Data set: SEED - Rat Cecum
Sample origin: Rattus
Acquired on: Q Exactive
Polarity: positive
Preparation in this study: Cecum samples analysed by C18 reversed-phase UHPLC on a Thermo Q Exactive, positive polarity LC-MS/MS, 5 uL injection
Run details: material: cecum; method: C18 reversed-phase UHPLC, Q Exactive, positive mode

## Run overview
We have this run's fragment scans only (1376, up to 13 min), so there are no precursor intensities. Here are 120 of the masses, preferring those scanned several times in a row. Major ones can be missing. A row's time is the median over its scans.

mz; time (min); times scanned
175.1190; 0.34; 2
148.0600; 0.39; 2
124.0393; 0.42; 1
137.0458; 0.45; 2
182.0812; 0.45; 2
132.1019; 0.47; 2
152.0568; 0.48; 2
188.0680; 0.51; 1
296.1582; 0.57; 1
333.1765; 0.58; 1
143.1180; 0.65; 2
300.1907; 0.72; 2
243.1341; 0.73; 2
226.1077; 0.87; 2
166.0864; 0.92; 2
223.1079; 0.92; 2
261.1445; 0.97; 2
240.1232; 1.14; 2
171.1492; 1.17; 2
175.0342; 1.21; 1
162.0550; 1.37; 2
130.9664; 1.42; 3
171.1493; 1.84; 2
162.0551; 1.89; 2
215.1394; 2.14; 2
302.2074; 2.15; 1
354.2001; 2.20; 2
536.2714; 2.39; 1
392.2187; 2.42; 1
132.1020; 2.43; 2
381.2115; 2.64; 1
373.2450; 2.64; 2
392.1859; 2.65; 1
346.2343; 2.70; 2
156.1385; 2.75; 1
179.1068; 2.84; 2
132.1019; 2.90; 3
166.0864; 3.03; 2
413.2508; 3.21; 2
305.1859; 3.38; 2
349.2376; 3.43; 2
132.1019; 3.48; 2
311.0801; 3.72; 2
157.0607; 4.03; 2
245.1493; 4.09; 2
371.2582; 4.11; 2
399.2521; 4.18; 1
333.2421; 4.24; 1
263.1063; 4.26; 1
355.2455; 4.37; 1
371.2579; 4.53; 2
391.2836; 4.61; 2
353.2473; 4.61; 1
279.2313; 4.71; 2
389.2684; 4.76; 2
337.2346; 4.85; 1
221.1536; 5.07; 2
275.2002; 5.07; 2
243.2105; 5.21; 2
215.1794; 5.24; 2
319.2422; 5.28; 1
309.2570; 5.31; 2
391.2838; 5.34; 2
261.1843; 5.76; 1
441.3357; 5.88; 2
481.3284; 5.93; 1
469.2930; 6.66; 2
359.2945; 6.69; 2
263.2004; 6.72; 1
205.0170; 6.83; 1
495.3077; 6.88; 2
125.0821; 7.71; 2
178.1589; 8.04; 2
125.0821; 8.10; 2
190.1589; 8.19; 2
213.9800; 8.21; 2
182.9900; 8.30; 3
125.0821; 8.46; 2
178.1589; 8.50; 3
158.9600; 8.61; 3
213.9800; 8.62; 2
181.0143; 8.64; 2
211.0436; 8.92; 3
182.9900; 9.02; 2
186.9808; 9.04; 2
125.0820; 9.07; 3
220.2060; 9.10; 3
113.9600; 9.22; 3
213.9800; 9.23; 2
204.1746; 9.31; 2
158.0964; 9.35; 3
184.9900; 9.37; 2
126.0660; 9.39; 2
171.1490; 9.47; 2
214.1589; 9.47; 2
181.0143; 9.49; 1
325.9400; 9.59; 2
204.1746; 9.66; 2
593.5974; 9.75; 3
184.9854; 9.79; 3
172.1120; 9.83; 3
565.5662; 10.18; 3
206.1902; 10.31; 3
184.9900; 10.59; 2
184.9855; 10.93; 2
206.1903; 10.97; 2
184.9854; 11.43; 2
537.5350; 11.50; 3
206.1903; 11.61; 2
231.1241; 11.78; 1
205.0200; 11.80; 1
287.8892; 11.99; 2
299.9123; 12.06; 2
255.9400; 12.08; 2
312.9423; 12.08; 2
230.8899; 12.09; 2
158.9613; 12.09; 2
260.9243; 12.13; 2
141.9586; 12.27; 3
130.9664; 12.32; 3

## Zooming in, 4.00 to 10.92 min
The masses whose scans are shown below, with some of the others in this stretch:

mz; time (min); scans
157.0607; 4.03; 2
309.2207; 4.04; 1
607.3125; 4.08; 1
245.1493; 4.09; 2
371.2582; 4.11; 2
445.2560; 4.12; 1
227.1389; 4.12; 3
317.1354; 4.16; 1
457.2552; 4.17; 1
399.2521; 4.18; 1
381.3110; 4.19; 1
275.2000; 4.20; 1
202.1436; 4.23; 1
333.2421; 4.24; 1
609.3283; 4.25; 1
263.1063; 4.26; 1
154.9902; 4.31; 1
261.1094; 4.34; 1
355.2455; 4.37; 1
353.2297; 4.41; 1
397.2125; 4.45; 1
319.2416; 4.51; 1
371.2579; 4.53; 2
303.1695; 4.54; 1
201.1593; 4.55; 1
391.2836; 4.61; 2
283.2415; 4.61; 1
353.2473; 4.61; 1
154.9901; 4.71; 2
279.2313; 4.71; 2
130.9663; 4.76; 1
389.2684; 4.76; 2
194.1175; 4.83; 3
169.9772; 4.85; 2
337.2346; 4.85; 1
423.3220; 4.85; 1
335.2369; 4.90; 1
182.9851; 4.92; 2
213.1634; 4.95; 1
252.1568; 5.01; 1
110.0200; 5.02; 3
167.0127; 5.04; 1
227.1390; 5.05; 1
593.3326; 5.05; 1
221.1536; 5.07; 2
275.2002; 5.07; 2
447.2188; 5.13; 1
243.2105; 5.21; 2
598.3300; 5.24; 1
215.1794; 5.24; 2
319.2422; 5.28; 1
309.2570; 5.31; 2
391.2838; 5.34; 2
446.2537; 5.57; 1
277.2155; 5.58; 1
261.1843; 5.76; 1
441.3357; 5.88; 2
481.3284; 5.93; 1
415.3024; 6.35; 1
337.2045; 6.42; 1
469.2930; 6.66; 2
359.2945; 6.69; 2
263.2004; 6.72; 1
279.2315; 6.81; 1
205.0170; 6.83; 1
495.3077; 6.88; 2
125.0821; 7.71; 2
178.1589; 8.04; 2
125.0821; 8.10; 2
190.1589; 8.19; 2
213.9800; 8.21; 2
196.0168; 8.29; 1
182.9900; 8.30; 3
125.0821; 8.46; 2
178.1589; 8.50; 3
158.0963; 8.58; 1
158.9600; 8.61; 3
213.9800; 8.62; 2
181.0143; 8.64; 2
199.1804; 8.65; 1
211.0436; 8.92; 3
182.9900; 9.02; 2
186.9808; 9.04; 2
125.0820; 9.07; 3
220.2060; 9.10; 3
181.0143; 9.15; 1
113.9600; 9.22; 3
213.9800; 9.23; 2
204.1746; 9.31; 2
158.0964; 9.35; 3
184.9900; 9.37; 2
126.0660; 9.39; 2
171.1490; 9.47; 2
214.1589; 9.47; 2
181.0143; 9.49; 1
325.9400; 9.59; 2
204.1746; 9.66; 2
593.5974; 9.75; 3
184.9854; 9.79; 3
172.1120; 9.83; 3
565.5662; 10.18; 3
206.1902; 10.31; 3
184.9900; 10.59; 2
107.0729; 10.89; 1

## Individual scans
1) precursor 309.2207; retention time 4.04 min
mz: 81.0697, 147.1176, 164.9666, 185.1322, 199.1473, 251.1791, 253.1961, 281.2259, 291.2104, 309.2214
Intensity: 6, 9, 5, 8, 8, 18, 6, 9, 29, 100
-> Best ion formula, uncertain: C22H29O+. Confidence 0.83.
Peaks: 81.0697 = C6H9+; 147.1176 = C11H15+ loss of C11H14O; 185.1322 = C14H17+ loss of C8H12O; 199.1473 = C15H19+ loss of C7H10O; 251.1791 = C19H23+ loss of C3H6O; 253.1961 = C19H25+ loss of C3H4O; 281.2259 = C21H29+ loss of CO; 291.2104 = C22H27+ loss of H2O; 309.2214 = precursor

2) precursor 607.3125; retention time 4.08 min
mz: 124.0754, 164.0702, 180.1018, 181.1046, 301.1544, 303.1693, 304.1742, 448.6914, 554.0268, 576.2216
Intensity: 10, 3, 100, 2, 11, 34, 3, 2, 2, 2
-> Best ion formula, uncertain: C33H43N4O7+. Confidence 0.89.
Peaks: 124.0754 = C7H10NO+; 180.1018 = C10H14NO2+; 301.1544 = C17H21N2O3+; 303.1693 = C17H23N2O3+

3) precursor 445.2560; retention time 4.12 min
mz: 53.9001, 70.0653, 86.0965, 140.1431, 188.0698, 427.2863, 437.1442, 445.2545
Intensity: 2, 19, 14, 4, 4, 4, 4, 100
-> By mass alone: 140.1431 C9H18N+, 86.0965 C5H12N+, 70.0653 C4H8N+. Formula: undetermined. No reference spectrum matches.

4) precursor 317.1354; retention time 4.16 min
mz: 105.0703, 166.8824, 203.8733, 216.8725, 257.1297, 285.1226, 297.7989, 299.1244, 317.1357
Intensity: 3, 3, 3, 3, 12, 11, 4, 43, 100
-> C16H22NaO5+; most likely C16H22O5 as [M+Na]+. No structure assigned. This scan alone may not settle the call. Confidence 0.90.
Peaks: 105.0703 = C8H9+; 299.1244 = C16H20NaO4+ loss of H2O; 317.1357 = precursor

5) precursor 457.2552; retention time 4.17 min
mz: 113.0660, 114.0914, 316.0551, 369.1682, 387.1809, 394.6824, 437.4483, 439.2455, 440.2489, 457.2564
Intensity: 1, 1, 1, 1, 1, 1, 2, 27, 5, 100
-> The ion is C25H38NaO6+. This scan alone may not settle the call. Confidence 0.91.
Peaks: 369.1682 = C20H26NaO5+ loss of C5H12O; 439.2455 = C25H36NaO5+ loss of H2O; 457.2564 = precursor

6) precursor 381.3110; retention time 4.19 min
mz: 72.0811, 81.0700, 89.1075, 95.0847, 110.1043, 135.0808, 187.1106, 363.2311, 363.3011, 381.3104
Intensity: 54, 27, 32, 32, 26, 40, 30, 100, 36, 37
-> Best ion formula, uncertain: C22H41N2O3+.

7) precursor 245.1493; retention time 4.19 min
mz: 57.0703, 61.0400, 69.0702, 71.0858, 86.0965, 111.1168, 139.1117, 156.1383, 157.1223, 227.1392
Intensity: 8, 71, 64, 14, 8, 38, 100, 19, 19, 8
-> Tentatively 2-(carbamoylcarbamoyl)-2-ethyl-3-methylhexanoic acid, CCCC(C)C(CC)(C(=O)O)C(=O)NC(N)=O (C11H20N2O4, [M+H]+). Confidence 0.67. Class: Carboxylic acids and derivatives.
Structure candidates for C11H20N2O4 [M+H]+, most likely first: 2-(carbamoylcarbamoyl)-2-ethyl-3-methylhexanoic acid, CCCC(C)C(CC)(C(=O)O)C(=O)NC(N)=O: 67%; other: 33%
Peaks: 57.0703 = C4H9+ loss of C7H12N2O4; 69.0702 = C5H9+ loss of C6H12N2O4; 71.0858 = C5H11+ loss of C6H10N2O4; 86.0965 = C5H12N+ loss of C6H9NO4; 111.1168 = C8H15+ loss of C3H6N2O4; 139.1117 = C9H15O+ loss of C2H6N2O3; 156.1383 = C9H18NO+ loss of C2H3NO3; 157.1223 = C9H17O2+ loss of C2H4N2O2; 227.1392 = C11H19N2O3+ loss of H2O

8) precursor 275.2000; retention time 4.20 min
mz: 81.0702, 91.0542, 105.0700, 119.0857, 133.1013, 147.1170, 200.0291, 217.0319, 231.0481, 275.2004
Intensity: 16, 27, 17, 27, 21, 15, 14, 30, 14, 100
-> The ion is C18H27O2+. Confidence 0.99.
Peaks: 81.0702 = C6H9+ loss of C12H18O2; 91.0542 = C7H7+ loss of C11H20O2; 105.0700 = C8H9+ loss of C10H18O2; 119.0857 = C9H11+ loss of C9H16O2; 133.1013 = C10H13+ loss of C8H14O2; 147.1170 = C11H15+ loss of C7H12O2; 275.2004 = precursor

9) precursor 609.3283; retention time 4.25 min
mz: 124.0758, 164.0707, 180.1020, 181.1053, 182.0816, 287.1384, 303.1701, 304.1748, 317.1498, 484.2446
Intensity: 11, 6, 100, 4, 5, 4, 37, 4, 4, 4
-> C33H45N4O7+; most likely C33H44N4O7 as [M+H]+. No structure assigned. Confidence 0.87.
Peaks: 124.0758 = C7H10NO+; 164.0707 = C9H10NO2+; 180.1020 = C10H14NO2+; 182.0816 = C9H12NO3+; 287.1384 = C16H19N2O3+; 303.1701 = C17H23N2O3+

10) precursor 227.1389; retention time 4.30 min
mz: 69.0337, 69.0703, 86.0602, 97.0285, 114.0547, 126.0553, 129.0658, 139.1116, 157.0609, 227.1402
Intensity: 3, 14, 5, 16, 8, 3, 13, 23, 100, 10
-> Likely pentobarbital, CCCC(C)C1(CC)C(=O)NC(=O)NC1=O (C11H18N2O3, [M+H]+). Confidence 0.82.
Structure candidates for C11H18N2O3 [M+H]+, most likely first: pentobarbital, CCCC(C)C1(CC)C(=O)NC(=O)NC1=O: 82%; 5-ethyl-5-pentan-3-yl-1,3-diazinane-2,4,6-trione, CCC(CC)C1(CC)C(=O)NC(=O)NC1=O: 4%; Amobarbital, CCC1(CCC(C)C)C(=O)N=C(O)NC1=O: 3%; other: 11%
Peaks: 69.0703 = C5H9+ loss of C6H10N2O3; 86.0602 = C4H8NO+ loss of C7H11NO2; 97.0285 = C5H5O2+ loss of C6H14N2O; 114.0547 = C5H8NO2+ loss of C6H11NO; 129.0658 = C5H9N2O2+ loss of C6H10O; 139.1116 = C9H15O+ loss of C2H4N2O2; 157.0609 = C6H9N2O3+ (piece *C1(CC)C(=O)NC(=O)NC1=O); 227.1402 = precursor

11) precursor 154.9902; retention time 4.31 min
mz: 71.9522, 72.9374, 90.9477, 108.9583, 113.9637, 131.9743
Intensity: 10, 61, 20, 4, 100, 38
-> Likely inorganic or metal-containing ion. Confidence 0.80.

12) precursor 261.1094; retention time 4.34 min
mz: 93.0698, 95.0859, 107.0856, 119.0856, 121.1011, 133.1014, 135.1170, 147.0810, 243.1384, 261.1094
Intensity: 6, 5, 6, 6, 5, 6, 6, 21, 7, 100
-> C13H18NaO4+; most likely C13H18O4 as [M+Na]+. No structure assigned. This scan alone may not settle the call. Confidence 0.71.
Peaks: 93.0698 = C7H9+ loss of C6H9NaO4; 95.0859 = C7H11+ loss of C6H7NaO4; 107.0856 = C8H11+ loss of C5H7NaO4; 119.0856 = C9H11+ loss of C4H7NaO4; 121.1011 = C9H13+ loss of C4H5NaO4; 133.1014 = C10H13+ loss of C3H5NaO4; 135.1170 = C10H15+ loss of C3H3NaO4; 147.0810 = C10H11O+ loss of C3H7NaO3; 261.1094 = precursor

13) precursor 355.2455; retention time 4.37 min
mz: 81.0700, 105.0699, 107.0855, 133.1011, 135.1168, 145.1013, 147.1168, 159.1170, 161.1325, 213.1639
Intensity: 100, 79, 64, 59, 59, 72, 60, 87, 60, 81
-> By mass alone: 161.1325 C12H17+, 159.1170 C12H15+, 147.1168 C11H15+, 145.1013 C11H13+, 135.1168 C10H15+, 133.1011 C10H13+, 107.0855 C8H11+, 105.0699 C8H9+, 81.0700 C6H9+. Candidate ion formulas, none certain: C18H36NaO5+ 0.09. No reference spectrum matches.

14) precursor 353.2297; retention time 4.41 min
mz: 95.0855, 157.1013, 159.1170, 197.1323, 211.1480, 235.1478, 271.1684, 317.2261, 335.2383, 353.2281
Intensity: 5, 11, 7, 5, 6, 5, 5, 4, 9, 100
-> By mass alone: 159.1170 C12H15+, 157.1013 C12H13+, 95.0855 C7H11+. Formula: undetermined. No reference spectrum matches.

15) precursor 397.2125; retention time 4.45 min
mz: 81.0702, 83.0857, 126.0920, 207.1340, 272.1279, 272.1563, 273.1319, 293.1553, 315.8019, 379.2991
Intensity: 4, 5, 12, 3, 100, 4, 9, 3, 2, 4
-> Best ion formula, uncertain: C23H29N2O4+. Confidence 0.67.
Peaks: 83.0857 = C6H11+; 126.0920 = C7H12NO+; 272.1279 = C16H18NO3+ loss of C7H11NO

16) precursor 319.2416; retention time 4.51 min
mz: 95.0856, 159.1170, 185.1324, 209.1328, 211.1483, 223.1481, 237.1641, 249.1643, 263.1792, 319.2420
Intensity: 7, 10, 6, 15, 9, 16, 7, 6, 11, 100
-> Best ion formula, uncertain: C24H31+. Confidence 0.77.
Peaks: 95.0856 = C7H11+; 159.1170 = C12H15+ loss of C12H16; 185.1324 = C14H17+ loss of C10H14; 209.1328 = C16H17+ loss of C8H14; 211.1483 = C16H19+ loss of C8H12; 223.1481 = C17H19+ loss of C7H12; 237.1641 = C18H21+ loss of C6H10; 249.1643 = C19H21+ loss of C5H10; 263.1792 = C20H23+ loss of C4H8; 319.2420 = precursor

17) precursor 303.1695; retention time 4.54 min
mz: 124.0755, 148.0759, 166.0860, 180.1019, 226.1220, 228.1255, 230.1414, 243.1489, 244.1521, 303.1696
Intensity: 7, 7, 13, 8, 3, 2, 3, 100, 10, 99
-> [M+H]+ of C17H22N2O3; a weak lead is CCC1=C(C)C(=O)NC1=Cc1[nH]c(C)c(CCC(=O)O)c1C or something close to it. Confidence 0.52.
Structure candidates for C17H22N2O3 [M+H]+, most likely first: CCC1=C(C)C(=O)NC1=Cc1[nH]c(C)c(CCC(=O)O)c1C: 29%; CCC1=C(CC)C(=Cc2[nH]cc(CCC(=O)O)c2C)NC1=O: 5%; CCC1=C(C)C(=O)NC1=Cc1cc(C)c(CCCC(=O)O)[nH]1: 4%; other: 62%
Peaks: 124.0755 = C7H10NO+ loss of C10H13NO2; 148.0759 = C9H10NO+ loss of C8H13NO2; 166.0860 = C9H12NO2+ loss of C8H11NO; 180.1019 = C10H14NO2+ loss of C7H9NO; 243.1489 = C15H19N2O+ loss of C2H4O2; 303.1696 = precursor

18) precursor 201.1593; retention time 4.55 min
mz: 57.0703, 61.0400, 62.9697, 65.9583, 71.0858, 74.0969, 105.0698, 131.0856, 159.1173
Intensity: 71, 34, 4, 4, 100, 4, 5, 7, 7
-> Candidate ion formulas, none certain: C10H21N2O2+ 0.85. If right, neutral C10H20N2O2, [M+H]+. If C10H21N2O2+: fragments: 105.0698 C8H9+, 74.0969 C4H12N+, 71.0858 C5H11+, 57.0703 C4H9+. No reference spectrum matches.

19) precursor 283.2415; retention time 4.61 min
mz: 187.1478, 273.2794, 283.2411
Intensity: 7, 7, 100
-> The ion is C21H31+. This scan alone may not settle the call.

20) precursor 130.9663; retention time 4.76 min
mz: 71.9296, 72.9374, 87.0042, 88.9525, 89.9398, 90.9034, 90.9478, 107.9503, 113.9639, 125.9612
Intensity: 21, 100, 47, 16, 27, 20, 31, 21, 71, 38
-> Likely inorganic or metal-containing ion. Confidence 0.80.

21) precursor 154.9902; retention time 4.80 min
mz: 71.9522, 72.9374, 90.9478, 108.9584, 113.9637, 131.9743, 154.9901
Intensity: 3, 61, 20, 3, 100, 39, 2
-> Likely inorganic or metal-containing ion. Confidence 0.80.

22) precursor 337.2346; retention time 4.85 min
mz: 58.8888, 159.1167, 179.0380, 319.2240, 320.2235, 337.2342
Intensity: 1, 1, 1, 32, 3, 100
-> Best ion formula, uncertain: C18H34NaO4+. Confidence 0.64.
Peaks: 319.2240 = C18H32NaO3+ loss of H2O; 337.2342 = precursor

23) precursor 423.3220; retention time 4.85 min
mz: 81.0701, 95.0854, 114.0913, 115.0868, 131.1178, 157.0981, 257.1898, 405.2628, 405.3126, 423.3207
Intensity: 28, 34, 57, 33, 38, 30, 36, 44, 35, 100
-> Best ion formula, uncertain: C24H43N2O4+. This scan alone may not settle the call. Confidence 0.85.
Peaks: 81.0701 = C6H9+; 95.0854 = C7H11+; 114.0913 = C6H12NO+; 115.0868 = C5H11N2O+; 131.1178 = C6H15N2O+; 157.0981 = C7H13N2O2+; 405.3126 = C24H41N2O3+ loss of H2O; 423.3207 = precursor

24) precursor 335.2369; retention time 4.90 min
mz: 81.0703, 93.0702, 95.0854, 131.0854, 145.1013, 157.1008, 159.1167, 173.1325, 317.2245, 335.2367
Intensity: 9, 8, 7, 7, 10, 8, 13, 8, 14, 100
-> The ion is C24H31O+. Confidence 0.98.
Structure candidates for C24H34O3 [M+H-2H2O]+, most likely first: 3-Oxo-5beta-chola-7,11-dien-24-oic Acid, CC(CCC(=O)O)C1CCC2C3=CCC4CC(=O)CCC4(C)C3C=CC21C: 8%; CC12CCC(O)C=C1C1CC1C1C2CCC2(C)C1C1CC1C21CCC(O)O1: 4%; CC12CCC(O)CC1=CC(O)C1C2CCC2(C)C(C3=CCCC3)C(=O)CC12: 4%; other: 84%
Peaks: 81.0703 = C6H9+; 93.0702 = C7H9+; 95.0854 = C7H11+; 131.0854 = C10H11+; 145.1013 = C11H13+ loss of C13H18O; 157.1008 = C12H13+ loss of C12H18O; 159.1167 = C12H15+ loss of C12H16O; 173.1325 = C13H17+ loss of C11H14O; 335.2367 = precursor

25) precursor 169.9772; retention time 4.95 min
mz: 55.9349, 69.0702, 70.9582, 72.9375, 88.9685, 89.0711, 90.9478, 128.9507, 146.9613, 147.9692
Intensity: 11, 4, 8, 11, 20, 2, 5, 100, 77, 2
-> Likely inorganic or metal-containing ion. Confidence 0.80.

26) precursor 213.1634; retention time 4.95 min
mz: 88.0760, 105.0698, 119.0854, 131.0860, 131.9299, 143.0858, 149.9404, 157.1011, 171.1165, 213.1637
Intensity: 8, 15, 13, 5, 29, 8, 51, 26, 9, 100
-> Best ion formula, uncertain: C16H21+.

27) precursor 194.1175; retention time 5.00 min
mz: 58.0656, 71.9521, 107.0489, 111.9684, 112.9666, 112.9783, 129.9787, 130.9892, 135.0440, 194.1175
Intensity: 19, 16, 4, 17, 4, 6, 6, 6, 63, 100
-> C11H16NO2+; most likely C11H16NO2 as [M]+. No structure assigned. Confidence 0.81.
Structure candidates for C11H16NO2 [M]+, most likely first: (4-carboxyphenyl)methyl-trimethylazanium, C[N+](C)(C)Cc1ccc(C(=O)O)cc1: 48%; (3-carboxyphenyl)methyl-trimethylazanium, C[N+](C)(C)Cc1cccc(C(=O)O)c1: 3%; other: 49%
Peaks: 58.0656 = C3H8N+ loss of C8H8O2; 107.0489 = C7H7O+ loss of C4H9NO; 135.0440 = C8H7O2+ loss of C3H9N; 194.1175 = precursor

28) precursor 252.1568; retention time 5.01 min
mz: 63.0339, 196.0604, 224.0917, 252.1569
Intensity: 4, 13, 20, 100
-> The ion is C12H23NNaO3+. This ion alone may not settle the call.

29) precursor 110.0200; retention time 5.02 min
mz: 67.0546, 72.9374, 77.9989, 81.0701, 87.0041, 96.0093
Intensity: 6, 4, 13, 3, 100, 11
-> Likely inorganic or metal-containing ion. This scan alone may not settle the call. Confidence 0.90.

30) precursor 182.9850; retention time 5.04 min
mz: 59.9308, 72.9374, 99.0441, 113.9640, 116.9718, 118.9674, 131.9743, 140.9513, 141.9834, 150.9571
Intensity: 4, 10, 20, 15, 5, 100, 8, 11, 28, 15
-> Likely inorganic or metal-containing ion. Confidence 0.80.

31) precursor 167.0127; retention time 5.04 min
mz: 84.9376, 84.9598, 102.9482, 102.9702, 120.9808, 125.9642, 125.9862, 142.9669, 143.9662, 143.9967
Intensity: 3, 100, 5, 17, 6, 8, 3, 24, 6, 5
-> Likely inorganic or metal-containing ion. Confidence 0.80.

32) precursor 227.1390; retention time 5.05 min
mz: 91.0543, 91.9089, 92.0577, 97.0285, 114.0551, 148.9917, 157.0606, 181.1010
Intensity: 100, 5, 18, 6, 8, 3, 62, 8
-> [M+H]+ of C11H18N2O3; a weak lead is pentobarbital, CCCC(C)C1(CC)C(=O)NC(=O)NC1=O or something close to it. Confidence 0.64.
Structure candidates for C11H18N2O3 [M+H]+, most likely first: pentobarbital, CCCC(C)C1(CC)C(=O)NC(=O)NC1=O: 48%; 5-ethyl-5-pentan-3-yl-1,3-diazinane-2,4,6-trione, CCC(CC)C1(CC)C(=O)NC(=O)NC1=O: 13%; other: 39%
Peaks: 91.0543 = C7H7+ loss of C4H12N2O3; 97.0285 = C5H5O2+ loss of C6H14N2O; 114.0551 = C5H8NO2+ loss of C6H11NO; 157.0606 = C6H9N2O3+ loss of C5H10

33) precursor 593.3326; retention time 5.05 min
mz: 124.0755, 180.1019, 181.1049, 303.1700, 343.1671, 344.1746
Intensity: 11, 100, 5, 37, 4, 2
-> Tentatively Urobilinogen, CCC1=C(C)C(Cc2[nH]c(Cc3[nH]c(CC4NC(=O)C(C)=C4CC)c(C)c3CCC(=O)O)c(CCC(=O)O)c2C)NC1=O (C33H44N4O6, [M+H]+). Confidence 0.64.
Structure candidates for C33H44N4O6 [M+H]+, most likely first: Urobilinogen, CCC1=C(C)C(Cc2[nH]c(Cc3[nH]c(CC4NC(=O)C(C)=C4CC)c(C)c3CCC(=O)O)c(CCC(=O)O)c2C)NC1=O: 64%; CCC1=C(C)C(Cc2[nH]c(Cc3[nH]c(CC4NC(=O)C(CC)=C4C)c(C)c3CCC(=O)O)c(CCC(=O)O)c2C)NC1=O: 6%; other: 30%
Peaks: 124.0755 = C7H10NO+; 180.1019 = C10H14NO2+; 303.1700 = C17H23N2O3+

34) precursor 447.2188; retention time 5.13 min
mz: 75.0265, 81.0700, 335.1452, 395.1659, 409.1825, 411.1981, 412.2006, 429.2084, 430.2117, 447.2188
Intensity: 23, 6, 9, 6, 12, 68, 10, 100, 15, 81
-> Mass differences fit H2O to 429.2084, 2 H2O to 411.1981. By mass alone: 81.0700 C6H9+. Candidate ion formulas, none certain: C25H35O5S+ 0.28. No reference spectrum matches.

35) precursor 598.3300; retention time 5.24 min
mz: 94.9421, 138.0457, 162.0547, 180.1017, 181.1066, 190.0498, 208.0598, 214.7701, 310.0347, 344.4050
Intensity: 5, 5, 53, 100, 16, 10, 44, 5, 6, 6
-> Candidate ion formulas, none certain: C34H49NO6P+ 0.10. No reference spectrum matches.

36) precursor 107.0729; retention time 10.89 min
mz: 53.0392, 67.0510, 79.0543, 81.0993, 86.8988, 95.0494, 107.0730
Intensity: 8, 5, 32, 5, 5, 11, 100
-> By mass alone: 79.0543 C6H7+, 53.0392 C4H5+. Formula: undetermined. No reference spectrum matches.

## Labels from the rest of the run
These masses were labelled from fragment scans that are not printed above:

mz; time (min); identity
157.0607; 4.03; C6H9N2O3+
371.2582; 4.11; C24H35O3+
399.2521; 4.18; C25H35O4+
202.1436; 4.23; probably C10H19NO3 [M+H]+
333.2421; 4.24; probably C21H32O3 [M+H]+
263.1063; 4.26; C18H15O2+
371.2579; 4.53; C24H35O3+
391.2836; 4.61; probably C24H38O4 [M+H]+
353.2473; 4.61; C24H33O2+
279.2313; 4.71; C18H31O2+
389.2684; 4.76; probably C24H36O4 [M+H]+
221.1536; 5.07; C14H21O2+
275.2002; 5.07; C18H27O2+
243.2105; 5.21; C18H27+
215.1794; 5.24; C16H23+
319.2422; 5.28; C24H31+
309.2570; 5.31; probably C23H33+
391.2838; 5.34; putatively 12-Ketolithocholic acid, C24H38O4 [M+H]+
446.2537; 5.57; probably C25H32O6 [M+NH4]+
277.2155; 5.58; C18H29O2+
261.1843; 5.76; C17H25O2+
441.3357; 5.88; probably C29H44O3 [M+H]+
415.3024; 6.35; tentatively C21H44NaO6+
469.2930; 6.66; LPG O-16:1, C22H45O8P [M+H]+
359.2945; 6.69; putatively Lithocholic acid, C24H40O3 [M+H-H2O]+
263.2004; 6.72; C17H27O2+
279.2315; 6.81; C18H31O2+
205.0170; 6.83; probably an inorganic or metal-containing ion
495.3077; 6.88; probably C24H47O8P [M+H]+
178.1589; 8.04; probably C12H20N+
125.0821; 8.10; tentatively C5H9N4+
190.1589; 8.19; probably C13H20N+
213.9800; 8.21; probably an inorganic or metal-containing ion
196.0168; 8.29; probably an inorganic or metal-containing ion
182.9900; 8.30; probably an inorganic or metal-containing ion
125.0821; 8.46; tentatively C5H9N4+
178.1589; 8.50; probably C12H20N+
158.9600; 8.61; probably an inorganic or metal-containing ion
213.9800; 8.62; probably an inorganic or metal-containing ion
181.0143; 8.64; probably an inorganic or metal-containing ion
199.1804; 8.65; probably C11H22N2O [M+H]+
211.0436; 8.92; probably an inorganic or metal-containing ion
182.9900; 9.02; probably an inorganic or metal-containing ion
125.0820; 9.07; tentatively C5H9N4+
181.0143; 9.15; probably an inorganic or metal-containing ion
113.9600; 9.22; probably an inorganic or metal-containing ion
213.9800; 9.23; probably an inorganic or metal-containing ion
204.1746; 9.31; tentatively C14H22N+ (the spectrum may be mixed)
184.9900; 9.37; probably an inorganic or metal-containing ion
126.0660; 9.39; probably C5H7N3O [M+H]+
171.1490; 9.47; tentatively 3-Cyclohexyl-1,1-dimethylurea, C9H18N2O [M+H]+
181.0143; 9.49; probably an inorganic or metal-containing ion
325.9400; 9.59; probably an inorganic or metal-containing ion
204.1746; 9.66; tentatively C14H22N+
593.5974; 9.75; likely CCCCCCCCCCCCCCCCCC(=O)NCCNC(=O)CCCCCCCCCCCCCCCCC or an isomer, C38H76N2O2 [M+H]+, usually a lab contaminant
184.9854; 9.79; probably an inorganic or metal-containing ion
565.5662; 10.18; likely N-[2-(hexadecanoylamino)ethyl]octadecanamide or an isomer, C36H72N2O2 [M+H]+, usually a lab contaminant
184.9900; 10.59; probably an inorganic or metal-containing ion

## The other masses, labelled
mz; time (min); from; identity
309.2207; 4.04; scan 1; tentatively C22H29O+
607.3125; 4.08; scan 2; tentatively C33H43N4O7+
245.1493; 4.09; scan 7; tentatively 2-(carbamoylcarbamoyl)-2-ethyl-3-methylhexanoic acid, C11H20N2O4 [M+H]+
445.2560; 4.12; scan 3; unlabelled
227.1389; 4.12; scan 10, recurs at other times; likely pentobarbital, C11H18N2O3 [M+H]+ (perhaps background, or a peak's tail)
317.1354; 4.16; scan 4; probably C16H22O5 [M+Na]+
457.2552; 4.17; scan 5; probably C25H38NaO6+
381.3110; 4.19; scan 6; tentatively C22H41N2O3+
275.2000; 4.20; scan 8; C18H27O2+
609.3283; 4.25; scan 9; probably C33H44N4O7 [M+H]+
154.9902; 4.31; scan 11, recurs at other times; probably an inorganic or metal-containing ion (perhaps background, or a peak's tail)
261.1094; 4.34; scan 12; probably C13H18O4 [M+Na]+
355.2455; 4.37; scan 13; unlabelled
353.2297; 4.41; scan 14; unlabelled
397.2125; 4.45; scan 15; tentatively C23H29N2O4+
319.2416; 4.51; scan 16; tentatively C24H31+
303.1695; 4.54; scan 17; tentatively CCC1=C(C)C(=O)NC1=Cc1[nH]c(C)c(CCC(=O)O)c1C or an isomer, C17H22N2O3 [M+H]+
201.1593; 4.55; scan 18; unlabelled
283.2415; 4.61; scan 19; probably C21H31+
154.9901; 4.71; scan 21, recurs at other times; probably an inorganic or metal-containing ion (perhaps background, or a peak's tail)
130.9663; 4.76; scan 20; probably an inorganic or metal-containing ion
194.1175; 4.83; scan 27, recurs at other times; probably C11H16NO2 [M]+ (perhaps background, or a peak's tail)
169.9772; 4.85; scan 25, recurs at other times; probably an inorganic or metal-containing ion (perhaps background, or a peak's tail)
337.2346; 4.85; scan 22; tentatively C18H34NaO4+
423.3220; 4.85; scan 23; tentatively C24H43N2O4+
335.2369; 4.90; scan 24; C24H31O+
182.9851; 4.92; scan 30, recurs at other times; probably an inorganic or metal-containing ion (perhaps background, or a peak's tail)
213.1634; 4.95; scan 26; tentatively C16H21+
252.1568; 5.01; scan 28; probably C12H23NNaO3+
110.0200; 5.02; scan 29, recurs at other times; probably an inorganic or metal-containing ion (perhaps background, or a peak's tail)
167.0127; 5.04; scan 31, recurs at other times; probably an inorganic or metal-containing ion (perhaps background, or a peak's tail)
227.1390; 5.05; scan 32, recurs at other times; tentatively pentobarbital or an isomer, C11H18N2O3 [M+H]+ (perhaps background, or a peak's tail)
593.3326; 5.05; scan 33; tentatively Urobilinogen, C33H44N4O6 [M+H]+
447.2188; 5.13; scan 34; unlabelled
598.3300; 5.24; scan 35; unlabelled
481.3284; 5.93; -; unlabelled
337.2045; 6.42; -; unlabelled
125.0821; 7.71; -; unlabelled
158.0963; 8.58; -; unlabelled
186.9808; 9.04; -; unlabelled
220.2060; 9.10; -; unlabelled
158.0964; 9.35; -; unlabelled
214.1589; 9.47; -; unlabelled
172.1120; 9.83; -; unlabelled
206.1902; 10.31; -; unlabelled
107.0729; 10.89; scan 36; unlabelled